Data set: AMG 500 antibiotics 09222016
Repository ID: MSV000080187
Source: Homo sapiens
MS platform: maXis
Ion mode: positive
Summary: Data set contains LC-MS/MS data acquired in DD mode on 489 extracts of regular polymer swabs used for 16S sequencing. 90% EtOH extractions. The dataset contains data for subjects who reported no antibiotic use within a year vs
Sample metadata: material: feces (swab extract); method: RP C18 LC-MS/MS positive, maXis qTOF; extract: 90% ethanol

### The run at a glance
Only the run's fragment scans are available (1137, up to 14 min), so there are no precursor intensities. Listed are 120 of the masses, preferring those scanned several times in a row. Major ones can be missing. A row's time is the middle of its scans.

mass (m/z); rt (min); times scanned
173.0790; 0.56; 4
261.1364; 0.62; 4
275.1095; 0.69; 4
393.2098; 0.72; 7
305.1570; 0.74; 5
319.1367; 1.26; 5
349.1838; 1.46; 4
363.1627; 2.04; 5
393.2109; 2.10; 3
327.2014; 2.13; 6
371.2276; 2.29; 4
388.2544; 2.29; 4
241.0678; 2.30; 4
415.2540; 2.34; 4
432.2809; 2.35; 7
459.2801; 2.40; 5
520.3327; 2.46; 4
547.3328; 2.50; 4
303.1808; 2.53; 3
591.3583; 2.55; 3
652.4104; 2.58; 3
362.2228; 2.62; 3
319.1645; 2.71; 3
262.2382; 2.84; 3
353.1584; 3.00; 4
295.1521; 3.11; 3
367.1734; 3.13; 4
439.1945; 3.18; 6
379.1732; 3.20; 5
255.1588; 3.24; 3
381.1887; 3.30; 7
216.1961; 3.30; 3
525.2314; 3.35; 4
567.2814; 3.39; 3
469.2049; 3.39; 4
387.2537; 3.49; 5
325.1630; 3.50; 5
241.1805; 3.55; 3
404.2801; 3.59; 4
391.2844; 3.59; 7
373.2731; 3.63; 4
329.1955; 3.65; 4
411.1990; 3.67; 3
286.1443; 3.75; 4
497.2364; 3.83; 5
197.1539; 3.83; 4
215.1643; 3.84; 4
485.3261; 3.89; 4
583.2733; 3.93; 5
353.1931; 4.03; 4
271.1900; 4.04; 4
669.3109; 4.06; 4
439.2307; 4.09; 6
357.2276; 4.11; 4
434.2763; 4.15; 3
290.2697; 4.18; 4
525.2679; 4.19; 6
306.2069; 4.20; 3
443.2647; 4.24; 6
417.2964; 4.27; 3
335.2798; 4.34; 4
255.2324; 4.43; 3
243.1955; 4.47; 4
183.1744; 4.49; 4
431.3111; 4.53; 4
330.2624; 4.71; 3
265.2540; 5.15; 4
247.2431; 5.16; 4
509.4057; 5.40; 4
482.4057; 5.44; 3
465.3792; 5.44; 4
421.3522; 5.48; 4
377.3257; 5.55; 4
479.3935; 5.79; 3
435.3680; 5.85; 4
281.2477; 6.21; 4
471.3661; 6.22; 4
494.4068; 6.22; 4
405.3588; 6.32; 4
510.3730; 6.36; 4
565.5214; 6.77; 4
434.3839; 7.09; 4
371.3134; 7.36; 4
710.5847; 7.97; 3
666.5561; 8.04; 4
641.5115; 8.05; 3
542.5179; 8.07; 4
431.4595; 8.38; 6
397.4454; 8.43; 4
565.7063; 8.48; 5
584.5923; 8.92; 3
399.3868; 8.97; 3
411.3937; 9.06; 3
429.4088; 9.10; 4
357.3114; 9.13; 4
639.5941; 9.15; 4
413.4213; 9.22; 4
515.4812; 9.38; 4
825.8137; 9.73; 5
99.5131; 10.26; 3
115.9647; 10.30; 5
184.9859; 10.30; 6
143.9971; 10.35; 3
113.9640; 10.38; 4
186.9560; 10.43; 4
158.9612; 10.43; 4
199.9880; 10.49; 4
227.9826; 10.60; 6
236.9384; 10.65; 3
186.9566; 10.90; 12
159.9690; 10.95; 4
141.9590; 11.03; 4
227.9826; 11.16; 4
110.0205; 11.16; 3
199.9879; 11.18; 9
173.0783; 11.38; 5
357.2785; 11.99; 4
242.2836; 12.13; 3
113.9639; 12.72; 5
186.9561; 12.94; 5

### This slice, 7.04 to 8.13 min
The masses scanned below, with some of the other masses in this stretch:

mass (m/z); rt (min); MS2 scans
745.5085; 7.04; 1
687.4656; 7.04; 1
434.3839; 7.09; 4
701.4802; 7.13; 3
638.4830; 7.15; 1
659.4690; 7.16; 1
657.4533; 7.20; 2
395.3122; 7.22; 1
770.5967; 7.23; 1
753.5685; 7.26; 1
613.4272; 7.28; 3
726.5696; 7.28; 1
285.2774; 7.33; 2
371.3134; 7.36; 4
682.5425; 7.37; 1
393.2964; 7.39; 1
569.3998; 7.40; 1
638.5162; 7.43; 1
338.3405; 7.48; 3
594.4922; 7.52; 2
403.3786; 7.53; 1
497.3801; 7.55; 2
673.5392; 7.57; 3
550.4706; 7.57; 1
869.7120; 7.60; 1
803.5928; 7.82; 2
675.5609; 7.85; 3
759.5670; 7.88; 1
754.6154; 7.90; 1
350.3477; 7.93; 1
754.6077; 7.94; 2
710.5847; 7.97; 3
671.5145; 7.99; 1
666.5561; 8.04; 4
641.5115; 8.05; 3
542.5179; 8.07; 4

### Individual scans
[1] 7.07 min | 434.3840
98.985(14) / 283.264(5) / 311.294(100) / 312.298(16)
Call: Ion formula C24H52NO5+; adduct and structure open. Much of the strong signal is not assigned to this ion.

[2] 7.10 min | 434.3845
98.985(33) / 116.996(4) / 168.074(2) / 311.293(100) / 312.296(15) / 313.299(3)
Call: Ion formula C24H52NO5+; adduct and structure open. Much of the strong signal is not assigned to this ion.

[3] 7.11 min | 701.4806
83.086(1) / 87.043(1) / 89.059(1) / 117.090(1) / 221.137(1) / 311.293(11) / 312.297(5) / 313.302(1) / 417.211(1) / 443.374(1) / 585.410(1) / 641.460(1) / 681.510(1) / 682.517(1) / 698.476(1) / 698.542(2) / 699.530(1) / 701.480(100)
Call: Likely CCCCCCCCCCCCCCCCCC(=O)OCCOCCOCCOCCOCCOCCOCCOCCOC(C)=O or a close isomer (C36H70O11, [M+Na]+). Estimated probability 0.73.
Annotated peaks: 83.086: C6H11+ | 87.043: C4H7O2+ | 89.059: C4H9O2+ | 117.090: C6H13O2+ | 221.137: C10H21O5+ | 311.293: C20H39O2+ | 417.211: C18H34NaO9+ | 443.374: C26H51O5+ | 641.460: C34H66NaO9+ loss of C2H4O2 | 701.480: C36H70NaO11+ precursor

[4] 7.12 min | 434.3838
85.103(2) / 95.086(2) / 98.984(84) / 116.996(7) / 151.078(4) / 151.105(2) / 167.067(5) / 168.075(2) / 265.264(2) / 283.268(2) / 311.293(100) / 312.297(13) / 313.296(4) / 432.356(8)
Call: Likely formula C24H48O5 ([M+NH4]+, ion C24H52NO5+). Much of the strong signal is not assigned to this ion.

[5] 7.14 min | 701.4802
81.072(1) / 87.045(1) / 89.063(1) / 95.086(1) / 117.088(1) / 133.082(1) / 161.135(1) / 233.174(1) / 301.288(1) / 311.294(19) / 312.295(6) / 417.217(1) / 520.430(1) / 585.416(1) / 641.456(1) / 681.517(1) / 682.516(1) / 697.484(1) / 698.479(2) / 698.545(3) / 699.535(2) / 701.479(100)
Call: [M+Na]+ of C36H70O11; a weak lead is CCCCCCCCCCCCCCCCCC(=O)OCCOCCOCCOCCOCCOCCOCCOCCOC(C)=O or something close to it. A better scan would help confirm this. Estimated probability 0.70.
Annotated peaks: 81.072: C6H9+ | 87.045: C4H7O2+ | 95.086: C7H11+ | 233.174: C12H25O4+ | 311.294: C20H39O2+ | 641.456: C34H66NaO9+ loss of C2H4O2 | 701.479: C36H70NaO11+ precursor

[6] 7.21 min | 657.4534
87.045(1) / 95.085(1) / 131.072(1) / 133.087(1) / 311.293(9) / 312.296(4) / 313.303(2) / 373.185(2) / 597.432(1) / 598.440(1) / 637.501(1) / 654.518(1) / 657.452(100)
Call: [M+Na]+ of C34H66O10; a weak lead is CCCCCCCCCCCCCCCCCC(=O)OCCOCCOCCOCCOCCOCCOCCOC(C)=O or something close to it. Estimated probability 0.55.
Annotated peaks: 87.045: C4H7O2+ | 131.072: C6H11O3+ | 311.293: C20H39O2+ | 373.185: C16H30NaO8+ | 597.432: C32H62NaO8+ loss of C2H4O2 | 657.452: C34H66NaO10+ precursor

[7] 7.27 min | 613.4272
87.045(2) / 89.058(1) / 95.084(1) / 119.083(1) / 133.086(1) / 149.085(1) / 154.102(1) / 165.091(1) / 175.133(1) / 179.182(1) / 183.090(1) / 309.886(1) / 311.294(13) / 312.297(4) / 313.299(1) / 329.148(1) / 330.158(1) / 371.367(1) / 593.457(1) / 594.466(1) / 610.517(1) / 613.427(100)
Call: [M+Na]+ of C32H62O9; a weak lead is CCCCCCCCCCCC(=O)OCCOCCOCCOCCOCCOCCOC(=O)CCCCCCC or something close to it. This ion alone may not settle the call. Estimated probability 0.65.
Annotated peaks: 87.045: C4H7O2+ | 175.133: C9H19O3+ | 311.294: C20H39O2+ | 613.427: C32H62NaO9+ precursor

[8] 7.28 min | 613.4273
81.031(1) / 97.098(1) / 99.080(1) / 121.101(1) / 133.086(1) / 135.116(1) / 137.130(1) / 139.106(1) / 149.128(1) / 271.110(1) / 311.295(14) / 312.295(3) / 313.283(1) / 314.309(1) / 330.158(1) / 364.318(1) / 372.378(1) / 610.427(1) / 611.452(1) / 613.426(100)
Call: [M+Na]+ of C32H62O9; a weak lead is CCCCCCCCCCCC(=O)OCCOCCOCCOCCOCCOCCOC(=O)CCCCCCC or something close to it. This ion alone may not settle the call. Estimated probability 0.65.
Annotated peaks: 99.080: C6H11O+ | 121.101: C9H13+ | 311.295: C20H39O2+ | 613.426: C32H62NaO9+ precursor

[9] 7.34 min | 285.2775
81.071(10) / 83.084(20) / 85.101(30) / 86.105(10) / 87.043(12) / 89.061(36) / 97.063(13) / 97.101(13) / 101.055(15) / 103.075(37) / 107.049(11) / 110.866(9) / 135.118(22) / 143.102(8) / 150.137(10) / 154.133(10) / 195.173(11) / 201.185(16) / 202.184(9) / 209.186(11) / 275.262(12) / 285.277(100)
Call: Likely formula C18H36O2 ([M+H]+, ion C18H37O2+). Estimated probability 0.88.
Annotated peaks: 81.071: C6H9+ | 83.084: C6H11+ | 85.101: C6H13+ | 87.043: C4H7O2+ loss of C14H30 | 97.063: C6H9O+ | 97.101: C7H13+ loss of C11H24O2 | 103.075: C5H11O2+ loss of C13H26 | 135.118: C10H15+ | 201.185: C12H25O2+ loss of C6H12 | 285.277: C18H37O2+ precursor

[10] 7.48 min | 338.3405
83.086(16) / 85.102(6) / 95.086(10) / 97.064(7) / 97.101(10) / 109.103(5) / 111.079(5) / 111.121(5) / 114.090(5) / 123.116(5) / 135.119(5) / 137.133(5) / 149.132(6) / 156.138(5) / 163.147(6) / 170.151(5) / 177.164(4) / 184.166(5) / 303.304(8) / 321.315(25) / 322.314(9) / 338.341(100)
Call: Likely formula C22H43NO ([M+H]+, ion C22H44NO+). Estimated probability 0.93. Likely class: Fatty Acyls.
Annotated peaks: 83.086: C6H11+ | 85.102: C6H13+ | 95.086: C7H11+ | 97.064: C6H9O+ | 97.101: C7H13+ | 109.103: C8H13+ | 111.079: C7H11O+ | 114.090: C6H12NO+ | 123.116: C9H15+ | 135.119: C10H15+ | 137.133: C10H17+ | 149.132: C11H17+ | 156.138: C9H18NO+ loss of C13H26 | 163.147: C12H19+ | 177.164: C13H21+ | 303.304: C22H39+ loss of H2O + NH3 | 321.315: C22H41O+ loss of NH3 | 322.314: C21H40NO+ loss of CH4 | 338.341: C22H44NO+ precursor

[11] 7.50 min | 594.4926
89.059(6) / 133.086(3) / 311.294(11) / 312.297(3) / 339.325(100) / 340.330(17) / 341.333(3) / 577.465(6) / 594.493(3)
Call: Likely formula C32H64O8 ([M+NH4]+, ion C32H68NO8+). Much of the strong signal is not assigned to this ion.

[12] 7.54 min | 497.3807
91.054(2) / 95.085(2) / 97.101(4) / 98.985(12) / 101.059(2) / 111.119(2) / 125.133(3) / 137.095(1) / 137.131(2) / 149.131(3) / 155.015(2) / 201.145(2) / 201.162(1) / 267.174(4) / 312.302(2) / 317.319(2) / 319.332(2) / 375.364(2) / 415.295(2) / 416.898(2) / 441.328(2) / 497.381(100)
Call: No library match. No formula scored well. Losses from the precursor: C6H12O6 to 317.319. Low-mass fragments fit 125.133 C9H17+, 97.101 C7H13+.

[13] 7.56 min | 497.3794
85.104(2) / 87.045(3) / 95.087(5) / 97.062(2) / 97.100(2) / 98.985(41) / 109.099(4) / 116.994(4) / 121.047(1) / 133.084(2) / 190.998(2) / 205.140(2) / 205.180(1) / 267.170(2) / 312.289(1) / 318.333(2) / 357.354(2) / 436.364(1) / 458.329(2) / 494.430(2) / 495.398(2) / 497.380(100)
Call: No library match. No formula scored well. Low-mass fragments fit 97.100 C7H13+, 95.087 C7H11+, 87.045 C4H7O2+.

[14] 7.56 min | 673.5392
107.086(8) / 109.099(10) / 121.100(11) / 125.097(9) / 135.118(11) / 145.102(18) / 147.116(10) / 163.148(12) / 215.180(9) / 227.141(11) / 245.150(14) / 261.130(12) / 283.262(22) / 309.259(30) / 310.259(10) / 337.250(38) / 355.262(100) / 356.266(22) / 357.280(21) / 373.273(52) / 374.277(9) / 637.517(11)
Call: Likely formula C42H72O6 ([M+H]+, ion C42H73O6+). Estimated probability 0.89.
Annotated peaks: 107.086: C8H11+ | 109.099: C8H13+ | 121.100: C9H13+ | 125.097: C8H13O+ | 135.118: C10H15+ | 145.102: C11H13+ | 147.116: C11H15+ | 163.148: C12H19+ | 215.180: C16H23+ | 227.141: C16H19O+ | 261.130: C19H17O+ | 283.262: C18H35O2+ | 309.259: C23H33+ | 337.250: C24H33O+ | 355.262: C24H35O2+ | 357.280: C24H37O2+ | 373.273: C24H37O3+ | 637.517: C42H69O4+ loss of 2 H2O

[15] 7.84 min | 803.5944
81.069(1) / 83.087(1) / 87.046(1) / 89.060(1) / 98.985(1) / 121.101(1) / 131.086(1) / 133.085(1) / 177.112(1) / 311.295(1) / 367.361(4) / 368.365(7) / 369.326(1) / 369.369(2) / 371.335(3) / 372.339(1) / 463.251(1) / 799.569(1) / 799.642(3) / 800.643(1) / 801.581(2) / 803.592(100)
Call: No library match. No formula scored well. Low-mass fragments fit 89.060 C4H9O2+, 83.087 C6H11+.

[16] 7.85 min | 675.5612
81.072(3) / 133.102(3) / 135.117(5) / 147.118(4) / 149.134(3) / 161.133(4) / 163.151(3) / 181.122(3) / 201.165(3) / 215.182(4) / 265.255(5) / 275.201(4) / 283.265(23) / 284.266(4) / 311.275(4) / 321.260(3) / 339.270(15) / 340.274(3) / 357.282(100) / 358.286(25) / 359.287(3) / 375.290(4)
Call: Likely formula C42H74O6 ([M+H]+, ion C42H75O6+). Estimated probability 0.89.
Structure candidates for C42H74O6 [M+H]+, most likely first: CCCCCCC(O)CCCCCCCCCCC(=O)OC1CCC2(C)C(CCC3C2CC(O)C2(C)C(C(C)CCC(=O)O)CCC32)C1 (in silico): 8% | CCCCCCC(O)CCCCCCCCCCC(=O)OC1CCC2(C)C(C1)CC(O)C1C2CCC2(C)C(C(C)CCC(=O)O)CCC12 (in silico): 6% | none of these: 86%
Annotated peaks: 135.117: C10H15+ | 147.118: C11H15+ | 265.255: C18H33O+ | 283.265: C18H35O2+ | 311.275: C23H35+ | 339.270: C24H35O+ | 357.282: C24H37O2+

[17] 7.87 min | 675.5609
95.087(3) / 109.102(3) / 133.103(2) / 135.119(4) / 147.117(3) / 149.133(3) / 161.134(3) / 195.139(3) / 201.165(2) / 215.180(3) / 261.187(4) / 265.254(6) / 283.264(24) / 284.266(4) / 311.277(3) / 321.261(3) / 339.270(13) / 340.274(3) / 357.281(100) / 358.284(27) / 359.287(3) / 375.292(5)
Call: Likely formula C42H74O6 ([M+H]+, ion C42H75O6+). Estimated probability 0.89. Likely class: Steroids and steroid derivatives.
Structure candidates for C42H74O6 [M+H]+, most likely first: CCCCCCC(O)CCCCCCCCCCC(=O)OC1CCC2(C)C(CCC3C2CC(O)C2(C)C(C(C)CCC(=O)O)CCC32)C1 (in silico): 8% | CCCCCCC(O)CCCCCCCCCCC(=O)OC1CCC2(C)C(C1)CC(O)C1C2CCC2(C)C(C(C)CCC(=O)O)CCC12 (in silico): 6% | none of these: 86%
Annotated peaks: 261.187: C17H25O2+ | 265.254: C18H33O+ | 283.264: C18H35O2+ | 339.270: C24H35O+ | 357.281: C24H37O2+ | 375.292: C24H39O3+

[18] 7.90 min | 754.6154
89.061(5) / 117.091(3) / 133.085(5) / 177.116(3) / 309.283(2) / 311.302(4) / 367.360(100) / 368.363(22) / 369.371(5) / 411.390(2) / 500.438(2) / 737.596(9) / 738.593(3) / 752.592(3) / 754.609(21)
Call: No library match. Formula candidates: C51H80NO3+ 0.10.

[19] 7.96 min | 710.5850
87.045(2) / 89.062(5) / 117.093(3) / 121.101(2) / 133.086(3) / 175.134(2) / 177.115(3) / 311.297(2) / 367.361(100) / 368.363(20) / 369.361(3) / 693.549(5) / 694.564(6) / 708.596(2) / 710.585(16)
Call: [M+NH4]+ of C38H76O10; a weak lead is CCCCCCCCCCCCCCCCCCCCCC(=O)OCCOCCOCCOCCOCCOCCOCCOCCO or something close to it. Estimated probability 0.67. Likely class: Fatty Acyls.
Annotated peaks: 367.361: C24H47O2+ | 693.549: C38H77O10+ loss of NH3 | 710.585: C38H80NO10+ precursor

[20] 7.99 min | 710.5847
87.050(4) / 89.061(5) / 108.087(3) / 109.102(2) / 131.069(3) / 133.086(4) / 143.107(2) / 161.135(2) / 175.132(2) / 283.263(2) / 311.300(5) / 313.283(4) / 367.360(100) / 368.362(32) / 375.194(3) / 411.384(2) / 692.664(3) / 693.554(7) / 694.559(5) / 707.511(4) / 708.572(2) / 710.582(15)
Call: [M+NH4]+ of C38H76O10; a weak lead is CCCCCCCCCCCCCCCCCCCCCC(=O)OCCOCCOCCOCCOCCOCCOCCOCCO or something close to it. Estimated probability 0.65. Likely class: Fatty Acyls.
Annotated peaks: 367.360: C24H47O2+ | 693.554: C38H77O10+ loss of NH3 | 710.582: C38H80NO10+ precursor

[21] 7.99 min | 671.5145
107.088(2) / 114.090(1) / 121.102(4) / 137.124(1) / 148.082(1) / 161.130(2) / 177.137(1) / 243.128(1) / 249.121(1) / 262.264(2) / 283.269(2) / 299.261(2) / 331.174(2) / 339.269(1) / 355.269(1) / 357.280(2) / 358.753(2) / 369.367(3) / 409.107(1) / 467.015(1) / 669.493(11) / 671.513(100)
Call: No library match. No formula scored well. Low-mass fragments fit 121.102 C9H13+.

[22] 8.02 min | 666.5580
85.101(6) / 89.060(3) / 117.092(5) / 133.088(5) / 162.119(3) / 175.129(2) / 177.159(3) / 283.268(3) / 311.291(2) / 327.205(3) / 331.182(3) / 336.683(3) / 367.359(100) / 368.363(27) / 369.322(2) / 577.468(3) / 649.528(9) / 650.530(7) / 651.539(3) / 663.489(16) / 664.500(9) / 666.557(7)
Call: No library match. Formula candidates: C42H72N3O3+ 0.23. Low-mass fragments fit 85.101 C6H13+.

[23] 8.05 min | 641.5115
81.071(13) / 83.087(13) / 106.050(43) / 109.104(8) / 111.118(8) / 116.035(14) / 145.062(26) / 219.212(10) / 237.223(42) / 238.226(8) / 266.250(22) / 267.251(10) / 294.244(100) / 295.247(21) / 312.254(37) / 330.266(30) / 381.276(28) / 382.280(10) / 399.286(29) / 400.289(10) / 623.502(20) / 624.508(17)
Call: Likely formula C36H68N2O7 ([M+H]+, ion C36H69N2O7+). Estimated probability 0.96. Likely class: Carboxylic acids and derivatives.
Structure candidates for C36H68N2O7 [M+H]+, most likely first: Topostin D (D640), CCCCCCCCCCCCCC(CC(=O)NCC(=O)NC(CO)C(=O)O)OC(=O)CCCCCCCCCCCC(C)C: 14% | CC(C)CCCCCCCCCCCC(=O)OC(CCCCCCCCCCC(C)C)CC(=O)NCC(=O)NC(CO)C(=O)O: 14% | NAGlySer 15:0/16:0, CCCCCCCCCCCCCCC(=O)OC(CCCCCCCC)CCCCCCC(=O)NCC(=O)NC(CO)C(=O)O: 4% | none of these: 68%
Annotated peaks: 81.071: C6H9+ | 83.087: C6H11+ | 106.050: C3H8NO3+ | 111.118: C8H15+ | 116.035: C4H6NO3+ | 145.062: C5H9N2O3+ | 219.212: C16H27+ | 237.223: C16H29O+ | 266.250: C17H32NO+ | 294.244: C18H32NO2+ | 312.254: C18H34NO3+ | 330.266: C18H36NO4+ | 381.276: C21H37N2O4+ | 399.286: C21H39N2O5+ | 623.502: C36H67N2O6+ loss of H2O

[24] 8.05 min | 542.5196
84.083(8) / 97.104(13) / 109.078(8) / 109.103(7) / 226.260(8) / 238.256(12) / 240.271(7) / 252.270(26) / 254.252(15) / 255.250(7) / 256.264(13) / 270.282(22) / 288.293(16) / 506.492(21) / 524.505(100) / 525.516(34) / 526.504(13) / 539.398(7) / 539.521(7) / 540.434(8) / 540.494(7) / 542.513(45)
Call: A weak lead: Cer 33:0;O3, C33H67NO4, [M+H]+. Estimated probability 0.58.
Annotated peaks: 84.083: C5H10N+ | 109.103: C8H13+ | 240.271: C16H34N+ | 252.270: C17H34N+ | 256.264: C16H34NO+ | 270.282: C17H36NO+ | 288.293: C17H38NO2+ | 506.492: C33H64NO2+ loss of 2 H2O | 524.505: C33H66NO3+ loss of H2O | 542.513: C33H68NO4+ precursor

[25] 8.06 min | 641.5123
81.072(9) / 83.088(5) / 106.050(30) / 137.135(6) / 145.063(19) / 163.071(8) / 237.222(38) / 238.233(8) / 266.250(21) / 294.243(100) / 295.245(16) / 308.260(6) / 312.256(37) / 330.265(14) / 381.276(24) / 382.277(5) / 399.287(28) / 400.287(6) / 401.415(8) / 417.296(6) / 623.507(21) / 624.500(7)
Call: Likely formula C36H68N2O7 ([M+H]+, ion C36H69N2O7+). Estimated probability 0.97.
Structure candidates for C36H68N2O7 [M+H]+, most likely first: Topostin D (D640), CCCCCCCCCCCCCC(CC(=O)NCC(=O)NC(CO)C(=O)O)OC(=O)CCCCCCCCCCCC(C)C: 14% | CC(C)CCCCCCCCCCCC(=O)OC(CCCCCCCCCCC(C)C)CC(=O)NCC(=O)NC(CO)C(=O)O: 14% | NAGlySer 15:0/16:0, CCCCCCCCCCCCCCC(=O)OC(CCCCCCCC)CCCCCCC(=O)NCC(=O)NC(CO)C(=O)O: 4% | none of these: 68%
Annotated peaks: 81.072: C6H9+ | 106.050: C3H8NO3+ | 145.063: C5H9N2O3+ | 163.071: C5H11N2O4+ | 237.222: C16H29O+ | 266.250: C17H32NO+ | 294.243: C18H32NO2+ | 308.260: C19H34NO2+ | 312.256: C18H34NO3+ | 330.265: C18H36NO4+ | 381.276: C21H37N2O4+ | 399.287: C21H39N2O5+ | 417.296: C21H41N2O6+ | 623.507: C36H67N2O6+ loss of H2O

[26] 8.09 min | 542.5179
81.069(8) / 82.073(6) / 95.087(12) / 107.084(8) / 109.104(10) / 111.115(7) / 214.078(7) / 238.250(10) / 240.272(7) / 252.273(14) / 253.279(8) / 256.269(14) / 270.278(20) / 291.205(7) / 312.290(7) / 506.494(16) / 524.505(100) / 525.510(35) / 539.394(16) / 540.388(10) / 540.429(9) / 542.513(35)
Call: Likely formula C33H67NO4 ([M+H]+, ion C33H68NO4+). Estimated probability 0.78.
Annotated peaks: 81.069: C6H9+ | 95.087: C7H11+ | 107.084: C8H11+ | 111.115: C8H15+ | 270.278: C17H36NO+ | 312.290: C19H38NO2+ | 506.494: C33H64NO2+ loss of 2 H2O | 524.505: C33H66NO3+ loss of H2O | 542.513: C33H68NO4+ precursor

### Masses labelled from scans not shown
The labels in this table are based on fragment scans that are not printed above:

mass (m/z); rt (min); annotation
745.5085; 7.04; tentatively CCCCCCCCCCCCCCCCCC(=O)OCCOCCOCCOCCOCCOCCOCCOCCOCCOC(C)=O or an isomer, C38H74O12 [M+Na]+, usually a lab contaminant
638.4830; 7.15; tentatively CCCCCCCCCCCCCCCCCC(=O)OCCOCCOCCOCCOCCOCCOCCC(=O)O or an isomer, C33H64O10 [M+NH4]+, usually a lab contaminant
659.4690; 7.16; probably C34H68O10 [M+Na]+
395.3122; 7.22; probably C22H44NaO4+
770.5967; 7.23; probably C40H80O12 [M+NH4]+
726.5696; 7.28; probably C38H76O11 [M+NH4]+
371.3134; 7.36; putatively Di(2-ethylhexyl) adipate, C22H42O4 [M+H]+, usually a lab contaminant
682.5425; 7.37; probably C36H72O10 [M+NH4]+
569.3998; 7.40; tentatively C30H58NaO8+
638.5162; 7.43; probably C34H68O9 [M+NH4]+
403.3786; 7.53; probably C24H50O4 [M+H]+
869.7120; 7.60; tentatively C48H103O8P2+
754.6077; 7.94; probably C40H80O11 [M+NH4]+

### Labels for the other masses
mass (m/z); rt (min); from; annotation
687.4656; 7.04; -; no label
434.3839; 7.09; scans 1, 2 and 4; probably C24H48O5 [M+NH4]+ (the spectrum may be mixed)
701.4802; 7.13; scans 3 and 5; likely CCCCCCCCCCCCCCCCCC(=O)OCCOCCOCCOCCOCCOCCOCCOCCOC(C)=O or an isomer, C36H70O11 [M+Na]+, usually a lab contaminant
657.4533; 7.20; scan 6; tentatively CCCCCCCCCCCCCCCCCC(=O)OCCOCCOCCOCCOCCOCCOCCOC(C)=O or an isomer, C34H66O10 [M+Na]+, usually a lab contaminant
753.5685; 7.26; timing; probably [M+H]+ of the molecule that gives 770.5967 (C40H80O12)
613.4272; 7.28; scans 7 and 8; tentatively CCCCCCCCCCCC(=O)OCCOCCOCCOCCOCCOCCOC(=O)CCCCCCC or an isomer, C32H62O9 [M+Na]+, usually a lab contaminant
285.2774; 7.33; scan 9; probably C18H36O2 [M+H]+
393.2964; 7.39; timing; probably [M+Na]+ of the molecule that gives 371.3134 (putatively Di(2-ethylhexyl) adipate), usually a lab contaminant
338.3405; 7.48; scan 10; probably C22H43NO [M+H]+
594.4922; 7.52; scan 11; probably C32H64O8 [M+NH4]+ (the spectrum may be mixed)
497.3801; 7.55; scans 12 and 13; no label
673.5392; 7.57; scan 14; probably C42H72O6 [M+H]+
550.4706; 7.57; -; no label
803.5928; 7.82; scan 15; no label
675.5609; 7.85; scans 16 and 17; probably C42H74O6 [M+H]+
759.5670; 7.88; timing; probably [M+Na]+ of the molecule that gives 754.6077 (C40H80O11)
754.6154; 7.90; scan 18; no label
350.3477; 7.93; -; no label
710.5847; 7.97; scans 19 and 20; tentatively CCCCCCCCCCCCCCCCCCCCCC(=O)OCCOCCOCCOCCOCCOCCOCCOCCO or an isomer, C38H76O10 [M+NH4]+, usually a lab contaminant
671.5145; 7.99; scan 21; no label
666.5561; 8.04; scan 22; no label
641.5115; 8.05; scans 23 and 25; probably C36H68N2O7 [M+H]+
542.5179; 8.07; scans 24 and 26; tentatively Cer 33:0;O3, C33H67NO4 [M+H]+

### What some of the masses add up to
- At 7.23 min, 2 masses probably come from one molecule, C40H80O12: 770.5967 [M+NH4]+ and 753.5685 [M+H]+.
- At 7.36 min, 2 masses probably come from one molecule, putatively Di(2-ethylhexyl) adipate (C22H42O4), usually a lab contaminant: 371.3134 [M+H]+ and 393.2964 [M+Na]+.
- At 7.94 min, 2 masses probably come from one molecule, C40H80O11: 754.6077 [M+NH4]+ and 759.5670 [M+Na]+.